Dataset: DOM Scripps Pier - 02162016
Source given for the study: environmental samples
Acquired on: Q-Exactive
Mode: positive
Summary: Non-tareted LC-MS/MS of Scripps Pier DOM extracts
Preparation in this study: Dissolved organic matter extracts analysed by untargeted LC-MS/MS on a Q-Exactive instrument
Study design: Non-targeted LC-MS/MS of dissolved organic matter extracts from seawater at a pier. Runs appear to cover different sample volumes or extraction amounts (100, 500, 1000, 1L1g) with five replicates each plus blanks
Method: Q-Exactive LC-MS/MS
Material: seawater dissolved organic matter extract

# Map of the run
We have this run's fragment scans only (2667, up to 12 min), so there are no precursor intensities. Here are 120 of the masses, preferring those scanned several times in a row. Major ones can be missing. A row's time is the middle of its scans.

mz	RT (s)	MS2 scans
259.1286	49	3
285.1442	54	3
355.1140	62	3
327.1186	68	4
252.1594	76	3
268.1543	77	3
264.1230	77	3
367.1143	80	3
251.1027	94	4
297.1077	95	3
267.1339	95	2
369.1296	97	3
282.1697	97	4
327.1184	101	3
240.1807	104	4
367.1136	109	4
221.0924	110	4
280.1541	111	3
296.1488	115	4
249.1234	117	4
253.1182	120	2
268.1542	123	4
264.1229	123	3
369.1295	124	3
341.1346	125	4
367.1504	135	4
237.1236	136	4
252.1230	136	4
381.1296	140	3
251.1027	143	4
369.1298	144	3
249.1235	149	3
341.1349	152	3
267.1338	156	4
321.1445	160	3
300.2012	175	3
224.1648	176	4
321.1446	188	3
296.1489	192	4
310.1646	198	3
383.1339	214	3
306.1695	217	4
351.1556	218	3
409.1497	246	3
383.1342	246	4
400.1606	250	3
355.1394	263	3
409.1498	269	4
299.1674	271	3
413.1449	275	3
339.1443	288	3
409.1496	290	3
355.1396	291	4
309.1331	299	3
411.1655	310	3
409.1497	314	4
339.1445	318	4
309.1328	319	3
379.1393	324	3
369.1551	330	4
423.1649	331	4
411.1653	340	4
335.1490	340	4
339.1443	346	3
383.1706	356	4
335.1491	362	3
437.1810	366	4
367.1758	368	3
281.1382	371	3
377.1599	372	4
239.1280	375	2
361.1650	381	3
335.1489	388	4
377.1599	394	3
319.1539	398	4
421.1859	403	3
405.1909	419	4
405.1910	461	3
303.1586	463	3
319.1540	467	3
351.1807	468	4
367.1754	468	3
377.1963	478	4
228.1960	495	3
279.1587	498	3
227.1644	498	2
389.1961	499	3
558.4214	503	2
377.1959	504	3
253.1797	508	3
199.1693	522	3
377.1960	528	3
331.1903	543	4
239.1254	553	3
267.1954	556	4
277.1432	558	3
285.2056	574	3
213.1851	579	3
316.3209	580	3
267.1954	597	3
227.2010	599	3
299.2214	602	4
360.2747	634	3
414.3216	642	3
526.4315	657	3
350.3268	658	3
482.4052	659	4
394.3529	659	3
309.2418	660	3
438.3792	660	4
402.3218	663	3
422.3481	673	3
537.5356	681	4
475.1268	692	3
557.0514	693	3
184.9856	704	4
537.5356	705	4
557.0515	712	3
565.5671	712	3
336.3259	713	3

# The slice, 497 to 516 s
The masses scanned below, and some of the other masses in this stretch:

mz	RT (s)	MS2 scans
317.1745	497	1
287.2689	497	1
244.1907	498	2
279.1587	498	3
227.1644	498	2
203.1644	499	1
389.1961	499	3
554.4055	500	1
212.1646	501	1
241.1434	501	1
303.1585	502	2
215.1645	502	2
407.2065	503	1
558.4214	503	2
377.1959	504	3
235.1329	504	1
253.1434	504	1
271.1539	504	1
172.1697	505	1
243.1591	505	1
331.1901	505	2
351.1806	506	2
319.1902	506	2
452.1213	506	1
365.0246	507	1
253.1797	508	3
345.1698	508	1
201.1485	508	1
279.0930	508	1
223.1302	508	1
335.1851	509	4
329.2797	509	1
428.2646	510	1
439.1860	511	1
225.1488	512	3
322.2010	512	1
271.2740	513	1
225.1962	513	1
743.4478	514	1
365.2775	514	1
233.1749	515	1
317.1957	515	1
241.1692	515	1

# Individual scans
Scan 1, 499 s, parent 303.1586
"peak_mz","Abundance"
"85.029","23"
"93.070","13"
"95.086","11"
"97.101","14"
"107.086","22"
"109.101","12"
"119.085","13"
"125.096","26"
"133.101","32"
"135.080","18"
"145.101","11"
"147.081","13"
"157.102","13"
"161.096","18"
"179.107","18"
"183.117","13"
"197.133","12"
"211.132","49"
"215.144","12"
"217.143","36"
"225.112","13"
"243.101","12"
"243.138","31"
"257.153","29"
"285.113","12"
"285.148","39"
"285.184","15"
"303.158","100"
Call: Tentative composition C18H23O4+. A better scan would help confirm this.
Assigned peaks: m/z 303.158 C18H23O4+ precursor; m/z 285.148 C18H21O3+ (loss of H2O); m/z 257.153 C17H21O2+ (loss of CH2O2); m/z 243.138 C16H19O2+ (loss of C2H4O2); m/z 243.101 C15H15O3+ (loss of C3H8O); m/z 225.112 C12H17O4+ (loss of C6H6); m/z 215.144 C15H19O+ (loss of C3H4O3); m/z 197.133 C15H17+; m/z 183.117 C14H15+; m/z 179.107 C11H15O2+; m/z 161.096 C11H13O+; m/z 157.102 C12H13+; m/z 147.081 C10H11O+; m/z 145.101 C11H13+; m/z 135.080 C9H11O+; m/z 133.101 C10H13+; m/z 125.096 C8H13O+; m/z 119.085 C9H11+; m/z 109.101 C8H13+; m/z 107.086 C8H11+; m/z 97.101 C7H13+; m/z 95.086 C7H11+; m/z 93.070 C7H9+; m/z 85.029 C4H5O2+

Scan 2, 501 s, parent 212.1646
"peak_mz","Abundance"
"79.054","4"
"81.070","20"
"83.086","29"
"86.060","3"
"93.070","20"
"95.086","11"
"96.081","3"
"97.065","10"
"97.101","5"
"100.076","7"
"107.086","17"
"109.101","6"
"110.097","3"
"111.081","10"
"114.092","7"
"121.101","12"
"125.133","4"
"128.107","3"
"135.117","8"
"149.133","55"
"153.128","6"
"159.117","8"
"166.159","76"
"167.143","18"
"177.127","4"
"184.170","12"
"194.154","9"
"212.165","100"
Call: Ion formula C12H22NO2+; adduct and structure open.
Assigned peaks: m/z 212.165 C12H22NO2+ precursor; m/z 194.154 C12H20NO+ (loss of H2O); m/z 184.170 C11H22NO+ (loss of CO); m/z 177.127 C12H17O+ (loss of H2O + NH3); m/z 167.143 C11H19O+ (loss of CH3NO); m/z 166.159 C11H20N+ (loss of CH2O2); m/z 159.117 C12H15+ (loss of 2 H2O + NH3); m/z 153.128 C10H17O+ (loss of C2H5NO); m/z 149.133 C11H17+ (loss of CH5NO2); m/z 135.117 C10H15+ (loss of C2H7NO2); m/z 128.107 C7H14NO+ (loss of C5H8O); m/z 125.133 C9H17+ (loss of C3H5NO2); m/z 121.101 C9H13+ (loss of C3H9NO2); m/z 114.092 C6H12NO+ (loss of C6H10O); m/z 111.081 C7H11O+; m/z 110.097 C7H12N+; m/z 109.101 C8H13+; m/z 107.086 C8H11+; m/z 100.076 C5H10NO+; m/z 97.101 C7H13+; m/z 97.065 C6H9O+; m/z 96.081 C6H10N+; m/z 95.086 C7H11+; m/z 93.070 C7H9+; m/z 86.060 C4H8NO+; m/z 83.086 C6H11+; m/z 81.070 C6H9+; m/z 79.054 C6H7+

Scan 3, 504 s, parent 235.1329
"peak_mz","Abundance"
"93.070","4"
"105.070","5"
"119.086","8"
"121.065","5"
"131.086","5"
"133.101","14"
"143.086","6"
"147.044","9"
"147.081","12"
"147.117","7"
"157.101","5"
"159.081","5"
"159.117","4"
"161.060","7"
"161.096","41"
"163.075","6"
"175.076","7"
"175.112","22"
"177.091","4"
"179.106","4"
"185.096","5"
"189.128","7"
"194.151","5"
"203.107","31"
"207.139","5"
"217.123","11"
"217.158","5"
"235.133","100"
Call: Ion formula C14H19O3+; adduct and structure open.
Assigned peaks: m/z 235.133 C14H19O3+ precursor; m/z 217.123 C14H17O2+ (loss of H2O); m/z 207.139 C13H19O2+ (loss of CO); m/z 203.107 C13H15O2+ (loss of CH4O); m/z 189.128 C13H17O+ (loss of CH2O2); m/z 185.096 C13H13O+; m/z 179.106 C11H15O2+ (loss of C3H4O); m/z 177.091 C11H13O2+ (loss of C3H6O); m/z 175.112 C12H15O+ (loss of C2H4O2); m/z 175.076 C11H11O2+ (loss of C3H8O); m/z 163.075 C10H11O2+ (loss of C4H8O); m/z 161.096 C11H13O+ (loss of C3H6O2); m/z 161.060 C10H9O2+ (loss of C4H10O); m/z 159.117 C12H15+ (loss of C2H4O3); m/z 159.081 C11H11O+ (loss of C3H8O2); m/z 157.101 C12H13+ (loss of C2H6O3); m/z 147.117 C11H15+ (loss of C3H4O3); m/z 147.081 C10H11O+ (loss of C4H8O2); m/z 147.044 C9H7O2+ (loss of C5H12O); m/z 143.086 C11H11+ (loss of C3H8O3); m/z 133.101 C10H13+; m/z 131.086 C10H11+; m/z 121.065 C8H9O+; m/z 119.086 C9H11+; m/z 105.070 C8H9+; m/z 93.070 C7H9+

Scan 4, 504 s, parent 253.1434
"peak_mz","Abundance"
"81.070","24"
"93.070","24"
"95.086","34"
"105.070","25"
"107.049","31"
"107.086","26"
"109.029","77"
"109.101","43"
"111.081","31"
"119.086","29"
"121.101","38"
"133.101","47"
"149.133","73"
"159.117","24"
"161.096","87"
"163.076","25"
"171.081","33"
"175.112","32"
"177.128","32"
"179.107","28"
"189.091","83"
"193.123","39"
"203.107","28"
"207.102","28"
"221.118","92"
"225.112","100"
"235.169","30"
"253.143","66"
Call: Ion formula C14H21O4+; adduct and structure open.
Assigned peaks: m/z 253.143 C14H21O4+ precursor; m/z 225.112 C12H17O4+ (loss of C2H4); m/z 221.118 C13H17O3+ (loss of CH4O); m/z 207.102 C12H15O3+ (loss of C2H6O); m/z 203.107 C13H15O2+; m/z 193.123 C12H17O2+ (loss of C2H4O2); m/z 189.091 C12H13O2+; m/z 179.107 C11H15O2+ (loss of C3H6O2); m/z 177.128 C12H17O+ (loss of C2H4O3); m/z 175.112 C12H15O+ (loss of C2H6O3); m/z 171.081 C12H11O+; m/z 163.076 C10H11O2+ (loss of C4H10O2); m/z 161.096 C11H13O+ (loss of C3H8O3); m/z 159.117 C12H15+ (loss of C2H6O4); m/z 149.133 C11H17+; m/z 133.101 C10H13+; m/z 121.101 C9H13+; m/z 119.086 C9H11+; m/z 111.081 C7H11O+; m/z 109.101 C8H13+; m/z 109.029 C6H5O2+; m/z 107.086 C8H11+; m/z 107.049 C7H7O+; m/z 105.070 C8H9+; m/z 95.086 C7H11+; m/z 93.070 C7H9+; m/z 81.070 C6H9+

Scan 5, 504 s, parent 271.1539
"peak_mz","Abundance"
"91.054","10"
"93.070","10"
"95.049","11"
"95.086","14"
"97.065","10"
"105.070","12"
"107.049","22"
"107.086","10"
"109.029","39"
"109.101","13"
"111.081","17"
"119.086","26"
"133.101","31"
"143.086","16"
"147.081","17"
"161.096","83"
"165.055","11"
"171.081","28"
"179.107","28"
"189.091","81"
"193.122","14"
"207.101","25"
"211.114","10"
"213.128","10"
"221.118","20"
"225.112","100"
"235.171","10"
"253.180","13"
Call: Likely formula C14H22O5 ([M+H]+, ion C14H23O5+).
Assigned peaks: m/z 225.112 C12H17O4+ (loss of C2H6O); m/z 221.118 C13H17O3+; m/z 207.101 C12H15O3+; m/z 193.122 C12H17O2+ (loss of C2H6O3); m/z 189.091 C12H13O2+; m/z 179.107 C11H15O2+ (loss of C3H8O3); m/z 171.081 C12H11O+; m/z 161.096 C11H13O+; m/z 147.081 C10H11O+; m/z 143.086 C11H11+; m/z 133.101 C10H13+; m/z 119.086 C9H11+; m/z 111.081 C7H11O+; m/z 109.101 C8H13+; m/z 109.029 C6H5O2+; m/z 107.086 C8H11+; m/z 107.049 C7H7O+; m/z 105.070 C8H9+; m/z 97.065 C6H9O+; m/z 95.086 C7H11+; m/z 95.049 C6H7O+; m/z 93.070 C7H9+; m/z 91.054 C7H7+

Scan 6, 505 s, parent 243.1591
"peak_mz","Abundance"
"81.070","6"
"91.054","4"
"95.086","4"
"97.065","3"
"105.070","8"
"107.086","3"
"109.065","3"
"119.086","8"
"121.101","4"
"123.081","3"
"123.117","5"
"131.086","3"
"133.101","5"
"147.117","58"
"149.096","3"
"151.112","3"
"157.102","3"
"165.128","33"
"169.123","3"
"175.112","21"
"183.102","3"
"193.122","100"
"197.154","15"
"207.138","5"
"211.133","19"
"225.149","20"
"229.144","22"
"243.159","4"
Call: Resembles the [M+H]+ spectrum of Methyl jasmonate (CCC=CCC1C(=O)CCC1CC(=O)OC, m/z 225.1485); the precursor differs by +H2O. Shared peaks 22, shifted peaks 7. Ion formula C13H23O4+. The link is tentative.
Assigned peaks: m/z 243.159 C13H23O4+ precursor; m/z 225.149 C13H21O3+ (loss of H2O); m/z 211.133 C12H19O3+ (loss of CH4O); m/z 207.138 C13H19O2+ (loss of 2 H2O); m/z 193.122 C12H17O2+; m/z 183.102 C10H15O3+ (loss of C3H8O); m/z 175.112 C12H15O+; m/z 169.123 C10H17O2+ (loss of C3H6O2); m/z 165.128 C11H17O+ (loss of C2H6O3); m/z 151.112 C10H15O+ (loss of C3H8O3); m/z 149.096 C10H13O+; m/z 147.117 C11H15+; m/z 133.101 C10H13+; m/z 131.086 C10H11+; m/z 123.117 C9H15+; m/z 123.081 C8H11O+; m/z 121.101 C9H13+; m/z 119.086 C9H11+; m/z 109.065 C7H9O+; m/z 107.086 C8H11+; m/z 105.070 C8H9+; m/z 97.065 C6H9O+; m/z 95.086 C7H11+; m/z 91.054 C7H7+; m/z 81.070 C6H9+

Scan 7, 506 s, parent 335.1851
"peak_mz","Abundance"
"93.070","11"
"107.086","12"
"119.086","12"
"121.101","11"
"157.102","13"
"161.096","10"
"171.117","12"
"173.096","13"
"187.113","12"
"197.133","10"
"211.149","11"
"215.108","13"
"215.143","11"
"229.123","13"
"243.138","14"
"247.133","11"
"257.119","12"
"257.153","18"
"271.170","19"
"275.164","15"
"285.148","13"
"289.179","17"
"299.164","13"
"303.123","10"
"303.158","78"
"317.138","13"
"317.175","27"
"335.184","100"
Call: Ion formula C19H27O5+; adduct and structure open.
Assigned peaks: m/z 335.184 C19H27O5+ precursor; m/z 317.175 C19H25O4+ (loss of H2O); m/z 299.164 C19H23O3+ (loss of 2 H2O); m/z 289.179 C18H25O3+ (loss of CH2O2); m/z 285.148 C18H21O3+; m/z 275.164 C17H23O3+ (loss of C2H4O2); m/z 271.170 C18H23O2+ (loss of CH2O2 + H2O); m/z 257.153 C17H21O2+ (loss of C2H6O3); m/z 247.133 C15H19O3+ (loss of C4H8O2); m/z 243.138 C16H19O2+ (loss of C3H8O3); m/z 229.123 C15H17O2+; m/z 215.143 C15H19O+; m/z 215.108 C14H15O2+; m/z 211.149 C16H19+; m/z 197.133 C15H17+; m/z 187.113 C13H15O+; m/z 173.096 C12H13O+; m/z 171.117 C13H15+; m/z 161.096 C11H13O+; m/z 157.102 C12H13+; m/z 121.101 C9H13+; m/z 119.086 C9H11+; m/z 107.086 C8H11+; m/z 93.070 C7H9+

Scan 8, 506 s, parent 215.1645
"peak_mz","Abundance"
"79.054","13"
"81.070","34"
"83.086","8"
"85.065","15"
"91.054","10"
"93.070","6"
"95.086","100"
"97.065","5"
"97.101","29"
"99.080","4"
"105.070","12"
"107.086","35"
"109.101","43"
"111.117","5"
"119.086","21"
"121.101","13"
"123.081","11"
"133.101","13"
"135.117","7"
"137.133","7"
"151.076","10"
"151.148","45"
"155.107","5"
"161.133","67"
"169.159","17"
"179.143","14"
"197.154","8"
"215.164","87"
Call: Level 3: related to the [M+H]+ ion of 3-Hydroxydecanoic acid, CCCCCCCC(O)CC(=O)O, with +C2H2 (+26.0157 Da). 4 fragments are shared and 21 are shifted. That gives C12H22O3 ([M+H]+). Reads as C2H2 more (two carbons and a double bond). The formula is firmer than the structure.
Assigned peaks: m/z 215.164 C12H23O3+ precursor; m/z 179.143 C12H19O+ (loss of 2 H2O); m/z 161.133 C12H17+ (loss of 3 H2O); m/z 137.133 C10H17+ (loss of C2H6O3); m/z 135.117 C10H15+; m/z 133.101 C10H13+; m/z 121.101 C9H13+; m/z 119.086 C9H11+; m/z 111.117 C8H15+; m/z 109.101 C8H13+; m/z 107.086 C8H11+; m/z 105.070 C8H9+; m/z 99.080 C6H11O+; m/z 97.101 C7H13+; m/z 97.065 C6H9O+; m/z 95.086 C7H11+; m/z 93.070 C7H9+; m/z 91.054 C7H7+; m/z 85.065 C5H9O+; m/z 83.086 C6H11+; m/z 81.070 C6H9+; m/z 79.054 C6H7+

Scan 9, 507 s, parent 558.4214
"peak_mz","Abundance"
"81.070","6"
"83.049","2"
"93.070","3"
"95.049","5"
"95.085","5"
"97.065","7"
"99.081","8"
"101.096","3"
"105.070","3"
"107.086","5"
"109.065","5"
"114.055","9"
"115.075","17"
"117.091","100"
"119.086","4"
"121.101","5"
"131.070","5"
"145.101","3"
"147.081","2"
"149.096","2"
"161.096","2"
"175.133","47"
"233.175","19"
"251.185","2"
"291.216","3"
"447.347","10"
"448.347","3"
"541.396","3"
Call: Tentatively PPG (9), CC(O)COC(C)COC(C)COC(C)COC(C)COC(C)COC(C)COC(C)COC(C)CO (C27H56O10, [M+NH4]+). Likely class: Organooxygen compounds.
Possible structures for C27H56O10 [M+NH4]+ (probability): PPG (9), CC(O)COC(C)COC(C)COC(C)COC(C)COC(C)COC(C)COC(C)COC(C)CO (64%); something else (36%)
Assigned peaks: m/z 233.175 C12H25O4+; m/z 175.133 C9H19O3+; m/z 131.070 C6H11O3+; m/z 121.101 C9H13+; m/z 119.086 C9H11+; m/z 117.091 C6H13O2+; m/z 115.075 C6H11O2+; m/z 109.065 C7H9O+; m/z 107.086 C8H11+; m/z 99.081 C6H11O+; m/z 97.065 C6H9O+; m/z 95.085 C7H11+; m/z 95.049 C6H7O+; m/z 81.070 C6H9+

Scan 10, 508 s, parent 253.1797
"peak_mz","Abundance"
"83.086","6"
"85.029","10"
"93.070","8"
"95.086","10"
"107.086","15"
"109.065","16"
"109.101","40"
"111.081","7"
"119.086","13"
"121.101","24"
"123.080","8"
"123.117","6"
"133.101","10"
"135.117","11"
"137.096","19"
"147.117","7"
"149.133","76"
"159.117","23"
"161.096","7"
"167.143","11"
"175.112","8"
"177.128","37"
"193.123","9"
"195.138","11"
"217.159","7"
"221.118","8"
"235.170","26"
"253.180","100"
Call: Likely formula C15H24O3 ([M+H]+, ion C15H25O3+).
Assigned peaks: m/z 253.180 C15H25O3+ precursor; m/z 235.170 C15H23O2+ (loss of H2O); m/z 217.159 C15H21O+ (loss of 2 H2O); m/z 195.138 C12H19O2+ (loss of C3H6O); m/z 193.123 C12H17O2+ (loss of C3H8O); m/z 177.128 C12H17O+ (loss of C3H8O2); m/z 175.112 C12H15O+; m/z 167.143 C11H19O+ (loss of C4H6O2); m/z 159.117 C12H15+; m/z 149.133 C11H17+; m/z 147.117 C11H15+; m/z 137.096 C9H13O+; m/z 135.117 C10H15+; m/z 133.101 C10H13+; m/z 123.117 C9H15+; m/z 123.080 C8H11O+; m/z 121.101 C9H13+; m/z 119.086 C9H11+; m/z 111.081 C7H11O+; m/z 109.101 C8H13+; m/z 109.065 C7H9O+; m/z 107.086 C8H11+; m/z 95.086 C7H11+; m/z 93.070 C7H9+; m/z 85.029 C4H5O2+; m/z 83.086 C6H11+

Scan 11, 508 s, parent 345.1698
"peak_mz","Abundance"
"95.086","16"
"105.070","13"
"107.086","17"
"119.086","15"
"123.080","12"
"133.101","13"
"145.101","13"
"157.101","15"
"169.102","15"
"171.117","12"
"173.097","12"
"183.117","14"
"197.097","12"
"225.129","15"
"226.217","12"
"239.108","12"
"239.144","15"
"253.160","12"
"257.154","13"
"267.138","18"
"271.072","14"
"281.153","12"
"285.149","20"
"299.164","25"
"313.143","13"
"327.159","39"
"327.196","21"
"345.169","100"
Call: Ion formula C20H25O5+; adduct and structure open.
Assigned peaks: m/z 345.169 C20H25O5+ precursor; m/z 327.159 C20H23O4+ (loss of H2O); m/z 313.143 C19H21O4+ (loss of CH4O); m/z 299.164 C19H23O3+ (loss of CH2O2); m/z 285.149 C18H21O3+ (loss of C2H4O2); m/z 281.153 C19H21O2+ (loss of CH2O2 + H2O); m/z 267.138 C18H19O2+ (loss of C2H6O3); m/z 257.154 C17H21O2+ (loss of C3H4O3); m/z 253.160 C18H21O+ (loss of C2H4O4); m/z 239.144 C17H19O+; m/z 197.097 C14H13O+; m/z 183.117 C14H15+; m/z 173.097 C12H13O+; m/z 171.117 C13H15+; m/z 169.102 C13H13+; m/z 157.101 C12H13+; m/z 145.101 C11H13+; m/z 133.101 C10H13+; m/z 123.080 C8H11O+; m/z 119.086 C9H11+; m/z 107.086 C8H11+; m/z 105.070 C8H9+; m/z 95.086 C7H11+

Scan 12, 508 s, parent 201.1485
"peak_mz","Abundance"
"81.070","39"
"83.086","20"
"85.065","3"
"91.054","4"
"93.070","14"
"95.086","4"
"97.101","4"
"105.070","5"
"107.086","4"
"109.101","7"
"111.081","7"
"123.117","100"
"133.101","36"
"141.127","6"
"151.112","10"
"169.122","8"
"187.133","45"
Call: Ion formula C11H21O3+; adduct and structure open.
Assigned peaks: m/z 187.133 C10H19O3+ (loss of CH2); m/z 169.122 C10H17O2+ (loss of CH4O); m/z 151.112 C10H15O+; m/z 141.127 C9H17O+ (loss of C2H4O2); m/z 133.101 C10H13+; m/z 123.117 C9H15+ (loss of C2H6O3); m/z 111.081 C7H11O+ (loss of C4H10O2); m/z 109.101 C8H13+ (loss of C3H8O3); m/z 107.086 C8H11+; m/z 105.070 C8H9+; m/z 97.101 C7H13+; m/z 93.070 C7H9+; m/z 83.086 C6H11+; m/z 81.070 C6H9+

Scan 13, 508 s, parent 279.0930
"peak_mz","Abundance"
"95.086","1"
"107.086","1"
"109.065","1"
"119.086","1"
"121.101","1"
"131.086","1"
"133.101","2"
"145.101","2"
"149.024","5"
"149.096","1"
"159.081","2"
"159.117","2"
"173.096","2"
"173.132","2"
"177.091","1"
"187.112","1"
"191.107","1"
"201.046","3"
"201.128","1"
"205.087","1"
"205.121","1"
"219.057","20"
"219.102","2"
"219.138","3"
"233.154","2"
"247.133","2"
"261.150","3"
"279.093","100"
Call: Ion formula C18H16OP+; adduct and structure open. A better scan would help confirm this.

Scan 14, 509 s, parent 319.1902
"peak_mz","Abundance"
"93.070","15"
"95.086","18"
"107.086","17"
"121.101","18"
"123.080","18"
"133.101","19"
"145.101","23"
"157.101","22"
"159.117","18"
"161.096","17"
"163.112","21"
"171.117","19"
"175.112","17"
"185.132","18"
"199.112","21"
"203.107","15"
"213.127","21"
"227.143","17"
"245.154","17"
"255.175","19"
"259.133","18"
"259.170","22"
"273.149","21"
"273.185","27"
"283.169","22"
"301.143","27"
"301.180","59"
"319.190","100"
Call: Ion formula C19H27O4+; adduct and structure open.
Assigned peaks: m/z 319.190 C19H27O4+ precursor; m/z 301.180 C19H25O3+ (loss of H2O); m/z 283.169 C19H23O2+ (loss of 2 H2O); m/z 273.185 C18H25O2+ (loss of CH2O2); m/z 273.149 C17H21O3+ (loss of C2H6O); m/z 259.170 C17H23O2+ (loss of C2H4O2); m/z 259.133 C16H19O3+ (loss of C3H8O); m/z 255.175 C18H23O+ (loss of CH2O2 + H2O); m/z 245.154 C16H21O2+ (loss of C3H6O2); m/z 227.143 C16H19O+ (loss of C3H8O3); m/z 213.127 C15H17O+; m/z 203.107 C13H15O2+; m/z 199.112 C14H15O+; m/z 185.132 C14H17+; m/z 175.112 C12H15O+; m/z 171.117 C13H15+; m/z 163.112 C11H15O+; m/z 161.096 C11H13O+; m/z 159.117 C12H15+; m/z 157.101 C12H13+; m/z 145.101 C11H13+; m/z 133.101 C10H13+; m/z 123.080 C8H11O+; m/z 121.101 C9H13+; m/z 107.086 C8H11+; m/z 95.086 C7H11+; m/z 93.070 C7H9+

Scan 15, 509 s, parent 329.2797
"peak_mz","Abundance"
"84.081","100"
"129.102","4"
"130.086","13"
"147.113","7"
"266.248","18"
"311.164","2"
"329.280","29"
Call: C18H36N2O3, seen as [M+H]+. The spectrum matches Lauroyl Lysine, CCCCCCCCCCCC(=O)NCCCCC(N)C(=O)O (MSI level 2). The spectrum does not place double bonds or branches.
Assigned peaks: m/z 329.280 C18H37N2O3+ precursor; m/z 266.248 C17H32NO+ (loss of CH5NO2); m/z 147.113 C6H15N2O2+; m/z 130.086 C6H12NO2+; m/z 129.102 C6H13N2O+; m/z 84.081 C5H10N+

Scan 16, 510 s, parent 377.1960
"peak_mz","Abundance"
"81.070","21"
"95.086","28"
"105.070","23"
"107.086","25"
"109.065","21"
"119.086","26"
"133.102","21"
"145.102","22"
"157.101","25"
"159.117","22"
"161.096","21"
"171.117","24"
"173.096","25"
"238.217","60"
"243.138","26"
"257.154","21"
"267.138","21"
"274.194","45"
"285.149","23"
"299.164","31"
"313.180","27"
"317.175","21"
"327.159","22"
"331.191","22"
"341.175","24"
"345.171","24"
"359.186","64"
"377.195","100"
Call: Likely formula C21H28O6 ([M+H]+, ion C21H29O6+). Likely class: Prenol lipids.
Possible structures for C21H28O6 [M+H]+ (probability): picrasin B, COC1=C(C)C2CC(=O)OC3CC4C(C)CC(O)C(=O)C4(C)C(C1=O)C32C (22%); COC1=CC(C)C2CC3OC(=O)CC4(O)C5(C)OC5CC(C2(C)C1=O)C34C (4%); something else (74%)
Assigned peaks: m/z 377.195 C21H29O6+ precursor; m/z 359.186 C21H27O5+ (loss of H2O); m/z 345.171 C20H25O5+ (loss of CH4O); m/z 341.175 C21H25O4+ (loss of 2 H2O); m/z 331.191 C20H27O4+ (loss of CH2O2); m/z 327.159 C20H23O4+; m/z 317.175 C19H25O4+ (loss of C2H4O2); m/z 313.180 C20H25O3+ (loss of CH2O2 + H2O); m/z 299.164 C19H23O3+ (loss of C2H6O3); m/z 285.149 C18H21O3+ (loss of C3H8O3); m/z 274.194 C18H26O2+•; m/z 267.138 C18H19O2+; m/z 257.154 C17H21O2+; m/z 243.138 C16H19O2+; m/z 173.096 C12H13O+; m/z 171.117 C13H15+; m/z 161.096 C11H13O+; m/z 159.117 C12H15+; m/z 157.101 C12H13+; m/z 145.102 C11H13+; m/z 133.102 C10H13+; m/z 119.086 C9H11+; m/z 109.065 C7H9O+; m/z 107.086 C8H11+; m/z 105.070 C8H9+; m/z 95.086 C7H11+; m/z 81.070 C6H9+

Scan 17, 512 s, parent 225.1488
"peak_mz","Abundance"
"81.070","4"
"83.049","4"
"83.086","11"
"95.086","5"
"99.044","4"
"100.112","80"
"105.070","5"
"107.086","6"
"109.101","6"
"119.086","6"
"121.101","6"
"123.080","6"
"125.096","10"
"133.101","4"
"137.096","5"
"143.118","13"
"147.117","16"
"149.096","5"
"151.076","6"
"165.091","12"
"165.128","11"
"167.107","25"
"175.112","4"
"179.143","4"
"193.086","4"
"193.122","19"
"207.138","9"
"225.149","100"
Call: Likely formula C13H20O3 ([M+H]+, ion C13H21O3+).
Assigned peaks: m/z 225.149 C13H21O3+ precursor; m/z 207.138 C13H19O2+ (loss of H2O); m/z 193.122 C12H17O2+ (loss of CH4O); m/z 179.143 C12H19O+ (loss of CH2O2); m/z 175.112 C12H15O+; m/z 167.107 C10H15O2+ (loss of C3H6O); m/z 165.128 C11H17O+ (loss of C2H4O2); m/z 165.091 C10H13O2+ (loss of C3H8O); m/z 151.076 C9H11O2+ (loss of C4H10O); m/z 149.096 C10H13O+ (loss of C3H8O2); m/z 147.117 C11H15+ (loss of C2H6O3); m/z 137.096 C9H13O+ (loss of C4H8O2); m/z 133.101 C10H13+ (loss of C3H8O3); m/z 125.096 C8H13O+; m/z 123.080 C8H11O+; m/z 121.101 C9H13+; m/z 119.086 C9H11+; m/z 109.101 C8H13+; m/z 107.086 C8H11+; m/z 105.070 C8H9+; m/z 99.044 C5H7O2+; m/z 95.086 C7H11+; m/z 83.086 C6H11+; m/z 83.049 C5H7O+; m/z 81.070 C6H9+

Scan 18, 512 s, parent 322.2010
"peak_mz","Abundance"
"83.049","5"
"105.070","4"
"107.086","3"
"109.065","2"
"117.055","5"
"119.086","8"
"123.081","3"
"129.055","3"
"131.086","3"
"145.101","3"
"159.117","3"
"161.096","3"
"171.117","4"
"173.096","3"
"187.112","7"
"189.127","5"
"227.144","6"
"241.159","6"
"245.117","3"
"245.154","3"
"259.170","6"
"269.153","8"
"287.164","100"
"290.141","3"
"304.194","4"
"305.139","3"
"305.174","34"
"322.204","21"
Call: Likely formula C18H24O4 ([M+NH4]+, ion C18H28NO4+).
Possible structures for C18H24O4 [M+NH4]+ (probability): CC1=CC(=O)C(C)(CCC(=O)O)C2C3CC4CC12CC4(C)O3 (14%); CC(C=CC1(O)C(C)=C(C2CC2)C(=O)CC1(C)C)=CC(=O)O (13%); C=CCC1=C(C)C(O)(C=CC(C)=CC(=O)O)C(C)(C)CC1=O (6%); CC12CCC34CC3(CC(=O)O)C(=O)CCC4C1(C)CCC2=O (6%); something else (61%)
Assigned peaks: m/z 322.204 C18H28NO4+ precursor; m/z 305.174 C18H25O4+ (loss of NH3); m/z 287.164 C18H23O3+ (loss of H2O + NH3); m/z 269.153 C18H21O2+ (loss of 2 H2O + NH3); m/z 259.170 C17H23O2+ (loss of CH5NO2); m/z 241.159 C17H21O+; m/z 227.144 C16H19O+; m/z 189.127 C13H17O+; m/z 187.112 C13H15O+; m/z 119.086 C9H11+; m/z 117.055 C5H9O3+; m/z 83.049 C5H7O+

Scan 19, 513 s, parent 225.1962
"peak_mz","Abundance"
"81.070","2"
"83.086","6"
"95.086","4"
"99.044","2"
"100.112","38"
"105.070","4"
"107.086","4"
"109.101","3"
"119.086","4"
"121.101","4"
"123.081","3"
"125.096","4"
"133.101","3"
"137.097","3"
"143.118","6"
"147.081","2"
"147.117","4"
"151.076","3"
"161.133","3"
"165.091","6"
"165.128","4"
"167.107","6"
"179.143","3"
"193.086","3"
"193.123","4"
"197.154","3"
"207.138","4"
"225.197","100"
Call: Tentatively Dicyclohexylurea, O=C(NC1CCCCC1)NC1CCCCC1 (C13H24N2O, [M+H]+).
Possible structures for C13H24N2O [M+H]+ (probability): Dicyclohexylurea, O=C(NC1CCCCC1)NC1CCCCC1 (70%); something else (30%)
Assigned peaks: m/z 225.197 C13H25N2O+ precursor; m/z 179.143 C12H19O+ (loss of CH6N2); m/z 165.128 C11H17O+ (loss of C2H8N2); m/z 161.133 C12H17+; m/z 147.117 C11H15+; m/z 143.118 C7H15N2O+ (loss of C6H10); m/z 137.097 C9H13O+ (loss of C4H12N2); m/z 133.101 C10H13+; m/z 125.096 C8H13O+; m/z 123.081 C8H11O+; m/z 121.101 C9H13+; m/z 119.086 C9H11+; m/z 109.101 C8H13+; m/z 107.086 C8H11+; m/z 105.070 C8H9+; m/z 100.112 C6H14N+; m/z 95.086 C7H11+; m/z 83.086 C6H11+; m/z 81.070 C6H9+

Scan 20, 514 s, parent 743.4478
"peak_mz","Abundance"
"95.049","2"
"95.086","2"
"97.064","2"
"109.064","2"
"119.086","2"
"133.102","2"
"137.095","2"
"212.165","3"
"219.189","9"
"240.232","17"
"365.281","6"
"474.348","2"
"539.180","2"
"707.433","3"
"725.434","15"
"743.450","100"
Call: Low-mass fragments fit 133.102 C10H13+, 119.086 C9H11+, 95.086 C7H11+, 95.049 C6H7O+.

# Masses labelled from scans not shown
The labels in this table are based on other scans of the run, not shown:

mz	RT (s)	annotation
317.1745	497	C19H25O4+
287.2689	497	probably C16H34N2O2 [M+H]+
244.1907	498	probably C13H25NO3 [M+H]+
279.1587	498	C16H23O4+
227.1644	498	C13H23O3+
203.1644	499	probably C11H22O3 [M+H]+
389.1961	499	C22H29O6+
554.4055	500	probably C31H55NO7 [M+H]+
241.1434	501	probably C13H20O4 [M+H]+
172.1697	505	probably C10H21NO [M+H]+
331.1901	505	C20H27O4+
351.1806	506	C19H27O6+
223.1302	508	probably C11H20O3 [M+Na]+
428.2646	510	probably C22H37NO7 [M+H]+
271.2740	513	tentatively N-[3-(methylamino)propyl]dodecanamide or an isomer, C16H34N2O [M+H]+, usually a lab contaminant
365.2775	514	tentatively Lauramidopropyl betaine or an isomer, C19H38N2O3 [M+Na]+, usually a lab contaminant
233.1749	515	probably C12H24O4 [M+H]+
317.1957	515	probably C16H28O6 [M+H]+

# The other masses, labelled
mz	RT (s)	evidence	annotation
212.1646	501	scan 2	C12H22NO2+
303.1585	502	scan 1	tentatively C18H23O4+
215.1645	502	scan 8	probably C12H22O3 [M+H]+
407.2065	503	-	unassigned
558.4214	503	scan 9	tentatively PPG (9), C27H56O10 [M+NH4]+, usually a lab contaminant
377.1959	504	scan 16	probably C21H28O6 [M+H]+
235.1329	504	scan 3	C14H19O3+
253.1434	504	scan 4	C14H21O4+
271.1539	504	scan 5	probably C14H22O5 [M+H]+
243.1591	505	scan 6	C13H23O4+
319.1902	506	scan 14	C19H27O4+
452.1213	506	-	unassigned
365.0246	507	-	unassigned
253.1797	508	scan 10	probably C15H24O3 [M+H]+
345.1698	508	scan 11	C20H25O5+
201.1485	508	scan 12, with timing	probably [M+H]+ of the molecule that gives 223.1302 (C11H20O3)
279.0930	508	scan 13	probably C18H16OP+
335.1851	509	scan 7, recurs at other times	C19H27O5+ (perhaps background, or a peak's tail)
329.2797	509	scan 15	putatively Lauroyl Lysine or an isomer, C18H36N2O3 [M+H]+
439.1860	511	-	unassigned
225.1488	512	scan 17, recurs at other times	probably C13H20O3 [M+H]+ (perhaps background, or a peak's tail)
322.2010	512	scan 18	probably C18H24O4 [M+NH4]+
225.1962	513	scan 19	tentatively Dicyclohexylurea, C13H24N2O [M+H]+, usually a lab contaminant
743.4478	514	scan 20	unassigned
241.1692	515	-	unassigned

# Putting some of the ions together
- At 508 s, 2 masses probably come from one molecule, C11H20O3: 223.1302 [M+Na]+ and 201.1485 [M+H]+.